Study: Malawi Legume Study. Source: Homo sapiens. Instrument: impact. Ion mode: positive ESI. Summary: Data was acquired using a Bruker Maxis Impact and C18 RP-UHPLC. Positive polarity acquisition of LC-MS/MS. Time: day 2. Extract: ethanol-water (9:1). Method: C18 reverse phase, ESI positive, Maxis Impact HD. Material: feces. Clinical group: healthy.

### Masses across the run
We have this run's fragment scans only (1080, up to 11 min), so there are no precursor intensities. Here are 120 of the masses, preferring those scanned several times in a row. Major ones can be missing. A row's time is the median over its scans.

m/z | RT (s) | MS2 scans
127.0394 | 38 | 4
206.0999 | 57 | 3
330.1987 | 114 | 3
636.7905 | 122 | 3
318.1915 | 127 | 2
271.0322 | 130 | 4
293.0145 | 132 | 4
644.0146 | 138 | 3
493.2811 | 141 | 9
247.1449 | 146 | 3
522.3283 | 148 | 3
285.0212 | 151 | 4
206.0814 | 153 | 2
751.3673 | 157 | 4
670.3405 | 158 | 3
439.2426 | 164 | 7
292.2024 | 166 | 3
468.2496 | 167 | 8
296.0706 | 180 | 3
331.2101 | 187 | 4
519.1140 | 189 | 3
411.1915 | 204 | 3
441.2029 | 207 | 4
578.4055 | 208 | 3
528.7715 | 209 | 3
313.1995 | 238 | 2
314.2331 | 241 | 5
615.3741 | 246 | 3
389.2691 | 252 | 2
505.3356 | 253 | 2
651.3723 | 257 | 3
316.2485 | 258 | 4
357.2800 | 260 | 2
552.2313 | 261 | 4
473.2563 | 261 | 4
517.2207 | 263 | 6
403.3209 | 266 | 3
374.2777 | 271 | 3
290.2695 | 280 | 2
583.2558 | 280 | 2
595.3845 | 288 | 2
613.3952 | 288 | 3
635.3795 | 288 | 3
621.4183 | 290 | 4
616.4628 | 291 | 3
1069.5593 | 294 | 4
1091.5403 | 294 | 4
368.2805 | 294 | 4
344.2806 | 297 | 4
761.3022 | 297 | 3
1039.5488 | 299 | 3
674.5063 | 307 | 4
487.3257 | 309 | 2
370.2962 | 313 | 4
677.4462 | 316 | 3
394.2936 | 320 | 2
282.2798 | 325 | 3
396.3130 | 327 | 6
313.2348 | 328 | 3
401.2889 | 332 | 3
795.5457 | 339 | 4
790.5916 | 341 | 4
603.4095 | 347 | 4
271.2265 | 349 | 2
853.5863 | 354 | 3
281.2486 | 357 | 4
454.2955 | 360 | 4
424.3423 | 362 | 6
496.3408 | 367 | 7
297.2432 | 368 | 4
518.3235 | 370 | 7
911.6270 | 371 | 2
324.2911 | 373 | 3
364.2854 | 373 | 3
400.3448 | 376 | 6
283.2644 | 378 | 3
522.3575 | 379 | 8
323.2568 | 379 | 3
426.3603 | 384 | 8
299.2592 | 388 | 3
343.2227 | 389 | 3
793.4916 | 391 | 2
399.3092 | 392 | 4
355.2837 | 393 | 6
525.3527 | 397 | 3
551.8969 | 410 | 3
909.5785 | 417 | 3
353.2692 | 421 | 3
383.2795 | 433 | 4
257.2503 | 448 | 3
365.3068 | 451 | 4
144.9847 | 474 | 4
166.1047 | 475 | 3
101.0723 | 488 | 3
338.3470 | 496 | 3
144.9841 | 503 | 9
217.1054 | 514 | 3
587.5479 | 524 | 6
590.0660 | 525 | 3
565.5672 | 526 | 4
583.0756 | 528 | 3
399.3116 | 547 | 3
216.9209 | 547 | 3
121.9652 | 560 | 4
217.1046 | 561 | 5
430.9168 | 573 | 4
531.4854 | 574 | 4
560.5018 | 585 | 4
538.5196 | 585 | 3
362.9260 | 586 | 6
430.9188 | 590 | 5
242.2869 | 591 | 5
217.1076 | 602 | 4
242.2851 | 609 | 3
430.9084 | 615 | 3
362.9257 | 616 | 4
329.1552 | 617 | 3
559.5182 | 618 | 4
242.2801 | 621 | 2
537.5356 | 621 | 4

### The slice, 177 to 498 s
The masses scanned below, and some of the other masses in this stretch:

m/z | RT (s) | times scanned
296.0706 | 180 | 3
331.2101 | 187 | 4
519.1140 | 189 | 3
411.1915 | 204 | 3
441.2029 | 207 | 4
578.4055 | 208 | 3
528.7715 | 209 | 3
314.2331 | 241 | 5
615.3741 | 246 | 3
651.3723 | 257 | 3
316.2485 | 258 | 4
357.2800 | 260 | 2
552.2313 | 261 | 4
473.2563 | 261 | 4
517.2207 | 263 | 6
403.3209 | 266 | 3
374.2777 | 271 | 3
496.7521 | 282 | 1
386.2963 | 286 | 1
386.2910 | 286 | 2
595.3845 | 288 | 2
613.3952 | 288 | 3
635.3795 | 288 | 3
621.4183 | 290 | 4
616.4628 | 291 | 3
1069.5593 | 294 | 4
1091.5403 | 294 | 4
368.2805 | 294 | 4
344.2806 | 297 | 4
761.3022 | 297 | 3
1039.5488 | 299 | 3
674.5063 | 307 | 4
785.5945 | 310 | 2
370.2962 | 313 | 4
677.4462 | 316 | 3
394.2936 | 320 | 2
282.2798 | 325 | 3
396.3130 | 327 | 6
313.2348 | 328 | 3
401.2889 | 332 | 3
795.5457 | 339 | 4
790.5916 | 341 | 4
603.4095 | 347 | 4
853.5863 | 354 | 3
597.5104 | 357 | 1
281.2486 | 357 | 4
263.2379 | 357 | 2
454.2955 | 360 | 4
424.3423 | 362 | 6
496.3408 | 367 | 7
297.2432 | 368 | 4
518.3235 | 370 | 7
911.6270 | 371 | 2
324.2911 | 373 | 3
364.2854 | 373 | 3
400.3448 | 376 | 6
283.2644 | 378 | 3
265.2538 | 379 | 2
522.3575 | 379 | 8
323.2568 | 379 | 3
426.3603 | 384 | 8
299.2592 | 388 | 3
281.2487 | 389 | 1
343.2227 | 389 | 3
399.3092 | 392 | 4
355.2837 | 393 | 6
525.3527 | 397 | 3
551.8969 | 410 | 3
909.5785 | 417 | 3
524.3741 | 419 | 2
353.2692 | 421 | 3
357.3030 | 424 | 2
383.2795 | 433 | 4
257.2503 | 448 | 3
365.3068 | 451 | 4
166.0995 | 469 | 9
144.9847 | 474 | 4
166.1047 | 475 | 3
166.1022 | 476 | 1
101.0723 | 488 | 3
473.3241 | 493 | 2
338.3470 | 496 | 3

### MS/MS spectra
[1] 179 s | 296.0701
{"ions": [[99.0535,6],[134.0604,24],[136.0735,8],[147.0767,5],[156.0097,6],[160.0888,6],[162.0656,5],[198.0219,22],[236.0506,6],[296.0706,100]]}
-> Level 3: C12H13N3O4S | [M+H]+ | Acetyl-sulfamethoxazole or isomer | CC(=O)Nc1ccc(S(=O)(=O)Nc2cc(C)on2)cc1. Compound class: Benzenoids > Benzene and substituted derivatives.
Peak formulas, by exact mass:
- 134.0604 C8H8NO+ (C4H6N2O3S lost)
- 162.0656 C8H8N3O+ (C4H6O3S lost)
- 198.0219 C8H8NO3S+ (C4H6N2O lost)
- 296.0706 precursor

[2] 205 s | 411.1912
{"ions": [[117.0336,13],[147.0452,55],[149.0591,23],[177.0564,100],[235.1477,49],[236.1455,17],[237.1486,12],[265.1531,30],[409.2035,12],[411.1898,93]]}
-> C23H27N2O5+; most likely C23H26N2O5 as [M+H]+. No structure assigned.
Chance of each structure for C23H26N2O5 [M+H]+:
- COc1cc(C=CC(=O)NCCCCNC(=O)C=Cc2ccc(O)cc2)ccc1O 0.44
- Coumaroyl feruloylputrescine, COc1cc(C=CC(=O)N(CCCCN)C(=O)C=Cc2ccc(O)cc2)ccc1O 0.13
- other 0.43
Peak formulas, by exact mass:
- 117.0336 C8H5O+
- 147.0452 C9H7O2+
- 149.0591 C9H9O2+
- 235.1477 C18H19+ (C5H8N2O5 lost)
- 237.1486 C14H21O3+ (C9H6N2O2 lost)
- 265.1531 C14H21N2O3+ (C9H6O2 lost)
- 411.1898 precursor

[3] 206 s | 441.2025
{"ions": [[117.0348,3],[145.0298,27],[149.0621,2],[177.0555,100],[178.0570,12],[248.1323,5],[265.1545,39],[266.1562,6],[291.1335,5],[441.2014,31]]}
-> Level 2: Diferuloyl putrescine | C24H28N2O6 | [M+H]+ | COc1cc(C=CC(=O)NCCCCNC(=O)C=Cc2ccc(O)c(OC)c2)ccc1O.
Peak formulas, by exact mass:
- 117.0348 C8H5O+
- 145.0298 C9H5O2+
- 177.0555 C10H9O3+ feruloyl acylium
- 265.1545 C14H21N2O3+ (*NCCCCNC(=O)C=Cc1ccc(O)c(OC)c1)
- 291.1335 C15H19N2O4+ (*C(=O)NCCCCNC(=O)C=Cc1ccc(O)c(OC)c1)
- 441.2014 precursor

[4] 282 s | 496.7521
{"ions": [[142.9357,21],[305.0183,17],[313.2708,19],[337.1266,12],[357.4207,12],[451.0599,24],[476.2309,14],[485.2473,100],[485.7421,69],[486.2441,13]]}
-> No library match. No confident formula.

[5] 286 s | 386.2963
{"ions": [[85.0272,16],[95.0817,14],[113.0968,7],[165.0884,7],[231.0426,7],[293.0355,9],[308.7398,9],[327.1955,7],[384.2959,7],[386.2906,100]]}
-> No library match. No confident formula. By mass alone: 113.0968 C7H13O+.

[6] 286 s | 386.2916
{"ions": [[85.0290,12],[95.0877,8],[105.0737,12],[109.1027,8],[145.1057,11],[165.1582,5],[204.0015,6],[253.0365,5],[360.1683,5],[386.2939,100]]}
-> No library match. No confident formula. By mass alone: 85.0290 C4H5O2+.

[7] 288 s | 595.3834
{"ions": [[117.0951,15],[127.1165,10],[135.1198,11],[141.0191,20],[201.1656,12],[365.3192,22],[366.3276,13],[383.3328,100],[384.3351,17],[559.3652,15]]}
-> Ion formula C33H55O9+; adduct and structure open. Likely class: Steroids and steroid derivatives.
Peak formulas, by exact mass:
- 141.0191 C6H5O4+
- 365.3192 C27H41+
- 383.3328 C27H43O+
- 559.3652 C33H51O7+ (2 H2O lost)

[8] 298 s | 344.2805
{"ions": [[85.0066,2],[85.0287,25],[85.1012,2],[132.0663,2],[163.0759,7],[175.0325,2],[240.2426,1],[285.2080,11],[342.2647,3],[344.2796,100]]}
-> Ion formula C19H38NO4+; adduct and structure open. Likely class: Fatty Acyls.
Peak formulas, by exact mass:
- 85.0287 C4H5O2+
- 85.1012 C6H13+
- 132.0663 C5H10NO3+
- 163.0759 C10H11O2+
- 285.2080 C16H29O4+ (C3H9N lost)
- 344.2796 precursor

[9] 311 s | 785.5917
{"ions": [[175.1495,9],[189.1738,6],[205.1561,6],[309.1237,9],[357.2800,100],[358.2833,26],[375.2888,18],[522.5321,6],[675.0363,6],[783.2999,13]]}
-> Ion formula C48H81O8+; adduct and structure open.
Peak formulas, by exact mass:
- 175.1495 C13H19+
- 357.2800 C24H37O2+
- 375.2888 C24H39O3+

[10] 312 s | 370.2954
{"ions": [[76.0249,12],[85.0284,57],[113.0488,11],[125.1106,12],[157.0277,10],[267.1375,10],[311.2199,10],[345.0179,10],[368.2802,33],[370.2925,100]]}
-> acylcarnitine; CAR 14:1; C21H39NO4; [M+H]+.
Peak formulas, by exact mass:
- 85.0284 C4H5O2+
- 311.2199 C18H31O4+ (C3H9N lost)
- 370.2925 precursor

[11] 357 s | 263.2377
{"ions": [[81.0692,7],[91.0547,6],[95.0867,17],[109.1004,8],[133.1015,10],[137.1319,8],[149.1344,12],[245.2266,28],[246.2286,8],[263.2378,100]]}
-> Ion formula C18H31O+; adduct and structure open. Likely class: Fatty Acyls.
Peak formulas, by exact mass:
- 81.0692 C6H9+ (C12H22O lost)
- 91.0547 C7H7+ (C11H24O lost)
- 95.0867 C7H11+ (C11H20O lost)
- 109.1004 C8H13+ (C10H18O lost)
- 133.1015 C10H13+ (C8H18O lost)
- 137.1319 C10H17+ (C8H14O lost)
- 245.2266 C18H29+ (H2O lost)
- 263.2378 precursor

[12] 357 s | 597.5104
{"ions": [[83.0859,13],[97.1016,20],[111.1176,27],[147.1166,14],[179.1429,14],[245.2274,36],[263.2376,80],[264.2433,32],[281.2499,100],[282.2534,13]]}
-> Ion formula C36H69O6+; adduct and structure open. Likely class: Fatty Acyls.
Peak formulas, by exact mass:
- 83.0859 C6H11+
- 97.1016 C7H13+
- 111.1176 C8H15+
- 147.1166 C11H15+
- 179.1429 C12H19O+
- 245.2274 C18H29+
- 263.2376 C18H31O+
- 281.2499 C18H33O2+

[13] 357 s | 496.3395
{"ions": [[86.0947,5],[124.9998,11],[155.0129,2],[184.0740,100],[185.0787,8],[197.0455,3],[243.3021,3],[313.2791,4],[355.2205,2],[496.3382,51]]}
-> Ion formula C24H51NO7P+; adduct and structure open. Likely class: Glycerophospholipids.
Peak formulas, by exact mass:
- 124.9998 C2H6O4P+
- 184.0740 C5H15NO4P+
- 496.3382 precursor

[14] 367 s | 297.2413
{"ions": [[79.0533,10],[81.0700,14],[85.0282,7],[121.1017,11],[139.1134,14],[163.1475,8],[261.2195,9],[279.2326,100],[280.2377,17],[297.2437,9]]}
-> Ion formula C18H33O3+; adduct and structure open.
Peak formulas, by exact mass:
- 79.0533 C6H7+
- 81.0700 C6H9+
- 85.0282 C4H5O2+
- 121.1017 C9H13+ (C9H20O3 lost)
- 163.1475 C12H19+ (C6H14O3 lost)
- 261.2195 C18H29O+ (2 H2O lost)
- 279.2326 C18H31O2+ (H2O lost)
- 297.2437 precursor

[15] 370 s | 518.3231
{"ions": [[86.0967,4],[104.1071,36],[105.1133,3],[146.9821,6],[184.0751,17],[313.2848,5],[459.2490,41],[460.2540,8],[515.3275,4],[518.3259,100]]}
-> Ion formula C24H50NNaO7P+; adduct and structure open. Likely class: Glycerophospholipids.
Peak formulas, by exact mass:
- 86.0967 C5H12N+
- 104.1071 C5H14NO+
- 146.9821 C2H5NaO4P+
- 184.0751 C12H10NO+
- 459.2490 C21H41NaO7P+ (C3H9N lost)
- 518.3259 precursor

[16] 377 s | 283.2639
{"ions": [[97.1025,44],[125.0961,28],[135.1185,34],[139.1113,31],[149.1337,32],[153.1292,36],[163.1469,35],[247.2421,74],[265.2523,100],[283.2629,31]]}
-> Ion formula C18H35O2+; adduct and structure open.
Peak formulas, by exact mass:
- 97.1025 C7H13+ (C11H22O2 lost)
- 125.0961 C8H13O+ (C10H22O lost)
- 139.1113 C9H15O+ (C9H20O lost)
- 149.1337 C11H17+
- 247.2421 C18H31+ (2 H2O lost)
- 265.2523 C18H33O+ (H2O lost)
- 283.2629 precursor

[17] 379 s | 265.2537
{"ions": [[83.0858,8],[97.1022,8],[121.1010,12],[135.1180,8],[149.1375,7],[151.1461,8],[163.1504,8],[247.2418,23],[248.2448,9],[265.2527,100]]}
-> Ion formula C18H33O+; adduct and structure open.
Peak formulas, by exact mass:
- 83.0858 C6H11+ (C12H22O lost)
- 97.1022 C7H13+ (C11H20O lost)
- 121.1010 C9H13+ (C9H20O lost)
- 135.1180 C10H15+ (C8H18O lost)
- 247.2418 C18H31+ (H2O lost)
- 265.2527 precursor

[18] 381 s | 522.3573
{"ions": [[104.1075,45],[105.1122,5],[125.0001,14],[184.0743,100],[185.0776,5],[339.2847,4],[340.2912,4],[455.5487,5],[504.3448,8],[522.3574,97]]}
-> Level 3: LPC 18:1 | C26H52NO7P | [M+H]+. The chain is known only by its carbons and double bonds.
Peak formulas, by exact mass:
- 104.1075 C5H14NO+
- 125.0001 C2H6O4P+
- 184.0743 C5H15NO4P+
- 504.3448 C26H51NO6P+ (H2O lost)
- 522.3574 precursor

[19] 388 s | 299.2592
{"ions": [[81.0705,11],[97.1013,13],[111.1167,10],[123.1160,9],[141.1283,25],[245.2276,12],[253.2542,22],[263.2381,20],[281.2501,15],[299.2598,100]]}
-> Ion formula C18H35O3+; adduct and structure open. Likely class: Fatty Acyls.
Peak formulas, by exact mass:
- 81.0705 C6H9+
- 97.1013 C7H13+
- 111.1167 C8H15+ (C10H20O3 lost)
- 123.1160 C9H15+ (C9H20O3 lost)
- 141.1283 C9H17O+ (C9H18O2 lost)
- 245.2276 C18H29+ (3 H2O lost)
- 253.2542 C17H33O+ (CH2O2 lost)
- 263.2381 C18H31O+ (2 H2O lost)
- 299.2598 precursor

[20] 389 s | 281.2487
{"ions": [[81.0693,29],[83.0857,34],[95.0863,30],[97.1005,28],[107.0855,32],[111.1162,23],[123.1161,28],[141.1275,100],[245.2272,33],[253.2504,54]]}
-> Ion formula C18H33O2+; adduct and structure open.
Peak formulas, by exact mass:
- 81.0693 C6H9+
- 83.0857 C6H11+ (C12H22O2 lost)
- 95.0863 C7H11+ (C11H22O2 lost)
- 97.1005 C7H13+ (C11H20O2 lost)
- 107.0855 C8H11+ (C10H22O2 lost)
- 111.1162 C8H15+ (C10H18O2 lost)
- 123.1161 C9H15+ (C9H18O2 lost)
- 141.1275 C9H17O+ (C9H16O lost)
- 245.2272 C18H29+ (2 H2O lost)

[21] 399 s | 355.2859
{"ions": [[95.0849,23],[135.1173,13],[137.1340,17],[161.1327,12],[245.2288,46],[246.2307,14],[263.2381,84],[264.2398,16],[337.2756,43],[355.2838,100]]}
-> C21H39O4+; most likely C21H38O4 as [M+H]+. No structure assigned. Likely class: Fatty Acyls.
Peak formulas, by exact mass:
- 95.0849 C7H11+
- 135.1173 C10H15+
- 161.1327 C12H17+
- 263.2381 C18H31O+ (C3H8O3 lost)
- 337.2756 C21H37O3+ (H2O lost)
- 355.2838 precursor

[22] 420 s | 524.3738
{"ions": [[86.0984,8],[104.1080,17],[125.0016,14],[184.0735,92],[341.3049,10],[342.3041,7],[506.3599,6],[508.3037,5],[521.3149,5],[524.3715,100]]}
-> [M+H]+ of LPC 18:0, C26H54NO7P (rule-based lipid annotation).
Peak formulas, by exact mass:
- 104.1080 C5H14NO+
- 184.0735 C5H15NO4P+
- 341.3049 C21H41O3+ (C5H14NO4P lost)
- 506.3599 C26H53NO6P+ (H2O lost)
- 524.3715 precursor

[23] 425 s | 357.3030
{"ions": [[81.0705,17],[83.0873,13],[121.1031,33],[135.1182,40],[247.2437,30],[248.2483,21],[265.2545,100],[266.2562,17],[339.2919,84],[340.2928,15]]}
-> C21H40O4, [M+H]+: MG 18:1 or an isomer (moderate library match). Belongs to monoacylglycerol.
Peak formulas, by exact mass:
- 81.0705 C6H9+
- 135.1182 C10H15+
- 247.2437 C18H31+
- 265.2545 C18H33O+ (C3H8O3 lost)
- 339.2919 C21H39O3+ (H2O lost)

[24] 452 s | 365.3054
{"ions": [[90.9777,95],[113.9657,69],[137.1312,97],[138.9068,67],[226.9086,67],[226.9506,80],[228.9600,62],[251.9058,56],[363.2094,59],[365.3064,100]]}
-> Ion formula probably C23H41O3+.

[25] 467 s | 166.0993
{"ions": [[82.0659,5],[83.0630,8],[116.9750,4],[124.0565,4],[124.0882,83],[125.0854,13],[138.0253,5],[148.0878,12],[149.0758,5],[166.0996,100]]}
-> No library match. Formula candidates: C6H17NO2P+, score 0.13. Precursor loses H2O to 148.0878, C2H2O to 124.0882. By mass alone: 82.0659 C5H8N+.

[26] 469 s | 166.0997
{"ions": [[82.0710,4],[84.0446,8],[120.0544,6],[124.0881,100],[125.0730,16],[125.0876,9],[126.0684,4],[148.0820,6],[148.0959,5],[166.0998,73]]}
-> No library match. No confident formula. Precursor loses C2H2O to 124.0881.

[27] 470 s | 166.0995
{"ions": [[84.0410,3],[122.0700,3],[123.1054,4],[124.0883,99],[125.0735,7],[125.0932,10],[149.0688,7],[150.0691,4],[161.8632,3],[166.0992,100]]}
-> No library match. Formula candidates: C6H17NO2P+, score 0.15. Precursor loses C2H2O to 124.0883.

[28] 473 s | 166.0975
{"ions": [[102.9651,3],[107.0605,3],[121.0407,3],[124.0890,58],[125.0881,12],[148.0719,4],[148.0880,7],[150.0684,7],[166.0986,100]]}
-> Ion formula probably C8H12N3O+. A better scan would help confirm this.

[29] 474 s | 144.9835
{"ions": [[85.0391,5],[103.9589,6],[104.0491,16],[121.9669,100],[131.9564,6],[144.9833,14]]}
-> Ion formula probably C5H2N2NaS+. A better scan would help confirm this. Some main peaks are unassigned, so the spectrum may be mixed.

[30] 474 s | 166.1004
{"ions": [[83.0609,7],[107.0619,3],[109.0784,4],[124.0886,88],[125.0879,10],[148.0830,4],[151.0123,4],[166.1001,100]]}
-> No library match. No confident formula. Precursor loses C2H2O to 124.0886.

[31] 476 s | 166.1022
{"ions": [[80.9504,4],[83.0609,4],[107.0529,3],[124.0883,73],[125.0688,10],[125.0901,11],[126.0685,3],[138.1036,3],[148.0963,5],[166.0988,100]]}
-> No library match. No confident formula.

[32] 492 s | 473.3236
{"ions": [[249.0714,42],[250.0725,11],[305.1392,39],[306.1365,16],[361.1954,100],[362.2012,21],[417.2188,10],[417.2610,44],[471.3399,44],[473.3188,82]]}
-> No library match. No confident formula. Precursor loses C4H8 to 417.2610.

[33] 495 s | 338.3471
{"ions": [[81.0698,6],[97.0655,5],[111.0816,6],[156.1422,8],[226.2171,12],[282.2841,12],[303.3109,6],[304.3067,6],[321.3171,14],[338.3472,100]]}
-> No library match. No confident formula. Precursor loses H2O + NH3 to 303.3109, C4H8 to 282.2841. By mass alone: 111.0816 C7H11O+, 97.0655 C6H9O+, 81.0698 C6H9+.

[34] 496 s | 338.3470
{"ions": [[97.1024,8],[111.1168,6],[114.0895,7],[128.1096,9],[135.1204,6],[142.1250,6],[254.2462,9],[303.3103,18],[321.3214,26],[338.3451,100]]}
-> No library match. No confident formula. Precursor loses NH3 to 321.3214, H2O + NH3 to 303.3103. By mass alone: 111.1168 C8H15+, 97.1024 C7H13+.

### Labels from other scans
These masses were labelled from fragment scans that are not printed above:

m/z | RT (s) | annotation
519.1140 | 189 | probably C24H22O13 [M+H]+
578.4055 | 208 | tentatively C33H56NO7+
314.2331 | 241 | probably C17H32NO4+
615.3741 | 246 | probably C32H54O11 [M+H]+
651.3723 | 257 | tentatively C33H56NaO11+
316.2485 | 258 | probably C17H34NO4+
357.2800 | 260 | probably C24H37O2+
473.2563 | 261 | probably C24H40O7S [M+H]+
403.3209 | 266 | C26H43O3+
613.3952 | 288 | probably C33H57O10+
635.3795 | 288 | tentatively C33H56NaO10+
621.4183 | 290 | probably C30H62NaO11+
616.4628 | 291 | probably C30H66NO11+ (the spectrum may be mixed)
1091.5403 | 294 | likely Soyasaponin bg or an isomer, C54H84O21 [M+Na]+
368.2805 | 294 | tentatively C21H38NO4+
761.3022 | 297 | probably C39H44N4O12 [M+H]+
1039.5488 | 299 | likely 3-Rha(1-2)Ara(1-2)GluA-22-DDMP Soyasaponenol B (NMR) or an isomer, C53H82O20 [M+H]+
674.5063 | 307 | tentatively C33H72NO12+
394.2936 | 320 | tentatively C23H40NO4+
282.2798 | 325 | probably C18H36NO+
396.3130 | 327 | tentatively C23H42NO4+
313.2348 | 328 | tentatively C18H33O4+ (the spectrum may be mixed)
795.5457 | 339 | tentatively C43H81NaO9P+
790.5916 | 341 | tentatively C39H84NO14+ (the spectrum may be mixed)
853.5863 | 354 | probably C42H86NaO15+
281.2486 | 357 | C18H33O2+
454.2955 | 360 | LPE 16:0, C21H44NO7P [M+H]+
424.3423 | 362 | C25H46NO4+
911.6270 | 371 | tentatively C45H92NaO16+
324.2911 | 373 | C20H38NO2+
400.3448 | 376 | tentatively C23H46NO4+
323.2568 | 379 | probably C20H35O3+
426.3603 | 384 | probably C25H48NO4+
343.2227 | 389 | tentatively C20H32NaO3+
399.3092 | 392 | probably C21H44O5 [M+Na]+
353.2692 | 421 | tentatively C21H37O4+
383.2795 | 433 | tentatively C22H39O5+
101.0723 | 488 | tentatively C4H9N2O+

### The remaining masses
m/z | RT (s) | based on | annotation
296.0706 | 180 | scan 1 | tentatively Acetyl-sulfamethoxazole or an isomer, C12H13N3O4S [M+H]+
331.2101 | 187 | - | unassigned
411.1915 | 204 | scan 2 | probably C23H26N2O5 [M+H]+
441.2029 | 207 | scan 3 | putatively Diferuloyl putrescine, C24H28N2O6 [M+H]+
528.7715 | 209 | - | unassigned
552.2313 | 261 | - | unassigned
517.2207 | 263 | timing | probably [M+2Na-H]+ of the molecule that gives 473.2563 (C24H40O7S)
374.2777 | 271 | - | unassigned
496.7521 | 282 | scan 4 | unassigned
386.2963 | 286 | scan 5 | unassigned
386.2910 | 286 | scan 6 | unassigned
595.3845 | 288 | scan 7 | C33H55O9+
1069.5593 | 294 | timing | probably [M+H]+ of the molecule that gives 1091.5403 (likely Soyasaponin bg or an isomer)
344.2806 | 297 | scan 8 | C19H38NO4+
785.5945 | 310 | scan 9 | C48H81O8+
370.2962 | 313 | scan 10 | CAR 14:1, C21H39NO4 [M+H]+
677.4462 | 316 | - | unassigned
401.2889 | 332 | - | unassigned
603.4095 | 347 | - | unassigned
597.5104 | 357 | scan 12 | C36H69O6+
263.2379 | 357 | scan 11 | C18H31O+
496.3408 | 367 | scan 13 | C24H51NO7P+
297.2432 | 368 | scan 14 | C18H33O3+
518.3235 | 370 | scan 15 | C24H50NNaO7P+
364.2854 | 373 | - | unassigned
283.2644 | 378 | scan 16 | C18H35O2+
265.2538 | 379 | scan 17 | C18H33O+
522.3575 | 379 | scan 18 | LPC 18:1, C26H52NO7P [M+H]+
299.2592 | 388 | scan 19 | C18H35O3+
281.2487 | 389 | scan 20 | C18H33O2+
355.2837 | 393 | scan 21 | probably C21H38O4 [M+H]+
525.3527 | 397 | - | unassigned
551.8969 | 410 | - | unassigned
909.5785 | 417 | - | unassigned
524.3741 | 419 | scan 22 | LPC 18:0, C26H54NO7P [M+H]+
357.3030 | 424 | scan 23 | tentatively MG 18:1 or an isomer, C21H40O4 [M+H]+
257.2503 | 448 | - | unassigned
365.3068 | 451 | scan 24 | tentatively C23H41O3+
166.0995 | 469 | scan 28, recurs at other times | tentatively C8H12N3O+ (perhaps background, or a peak's tail)
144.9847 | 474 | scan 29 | tentatively C5H2N2NaS+ (the spectrum may be mixed)
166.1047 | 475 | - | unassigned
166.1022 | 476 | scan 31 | unassigned
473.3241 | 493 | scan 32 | unassigned
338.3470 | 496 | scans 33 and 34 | unassigned

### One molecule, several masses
- At 261 s, 2 masses probably come from one molecule, C24H40O7S: 473.2563 [M+H]+ and 517.2207 [M+2Na-H]+.
- At 294 s, 2 masses probably come from one molecule, likely Soyasaponin bg or an isomer (C54H84O21): 1091.5403 [M+Na]+ and 1069.5593 [M+H]+.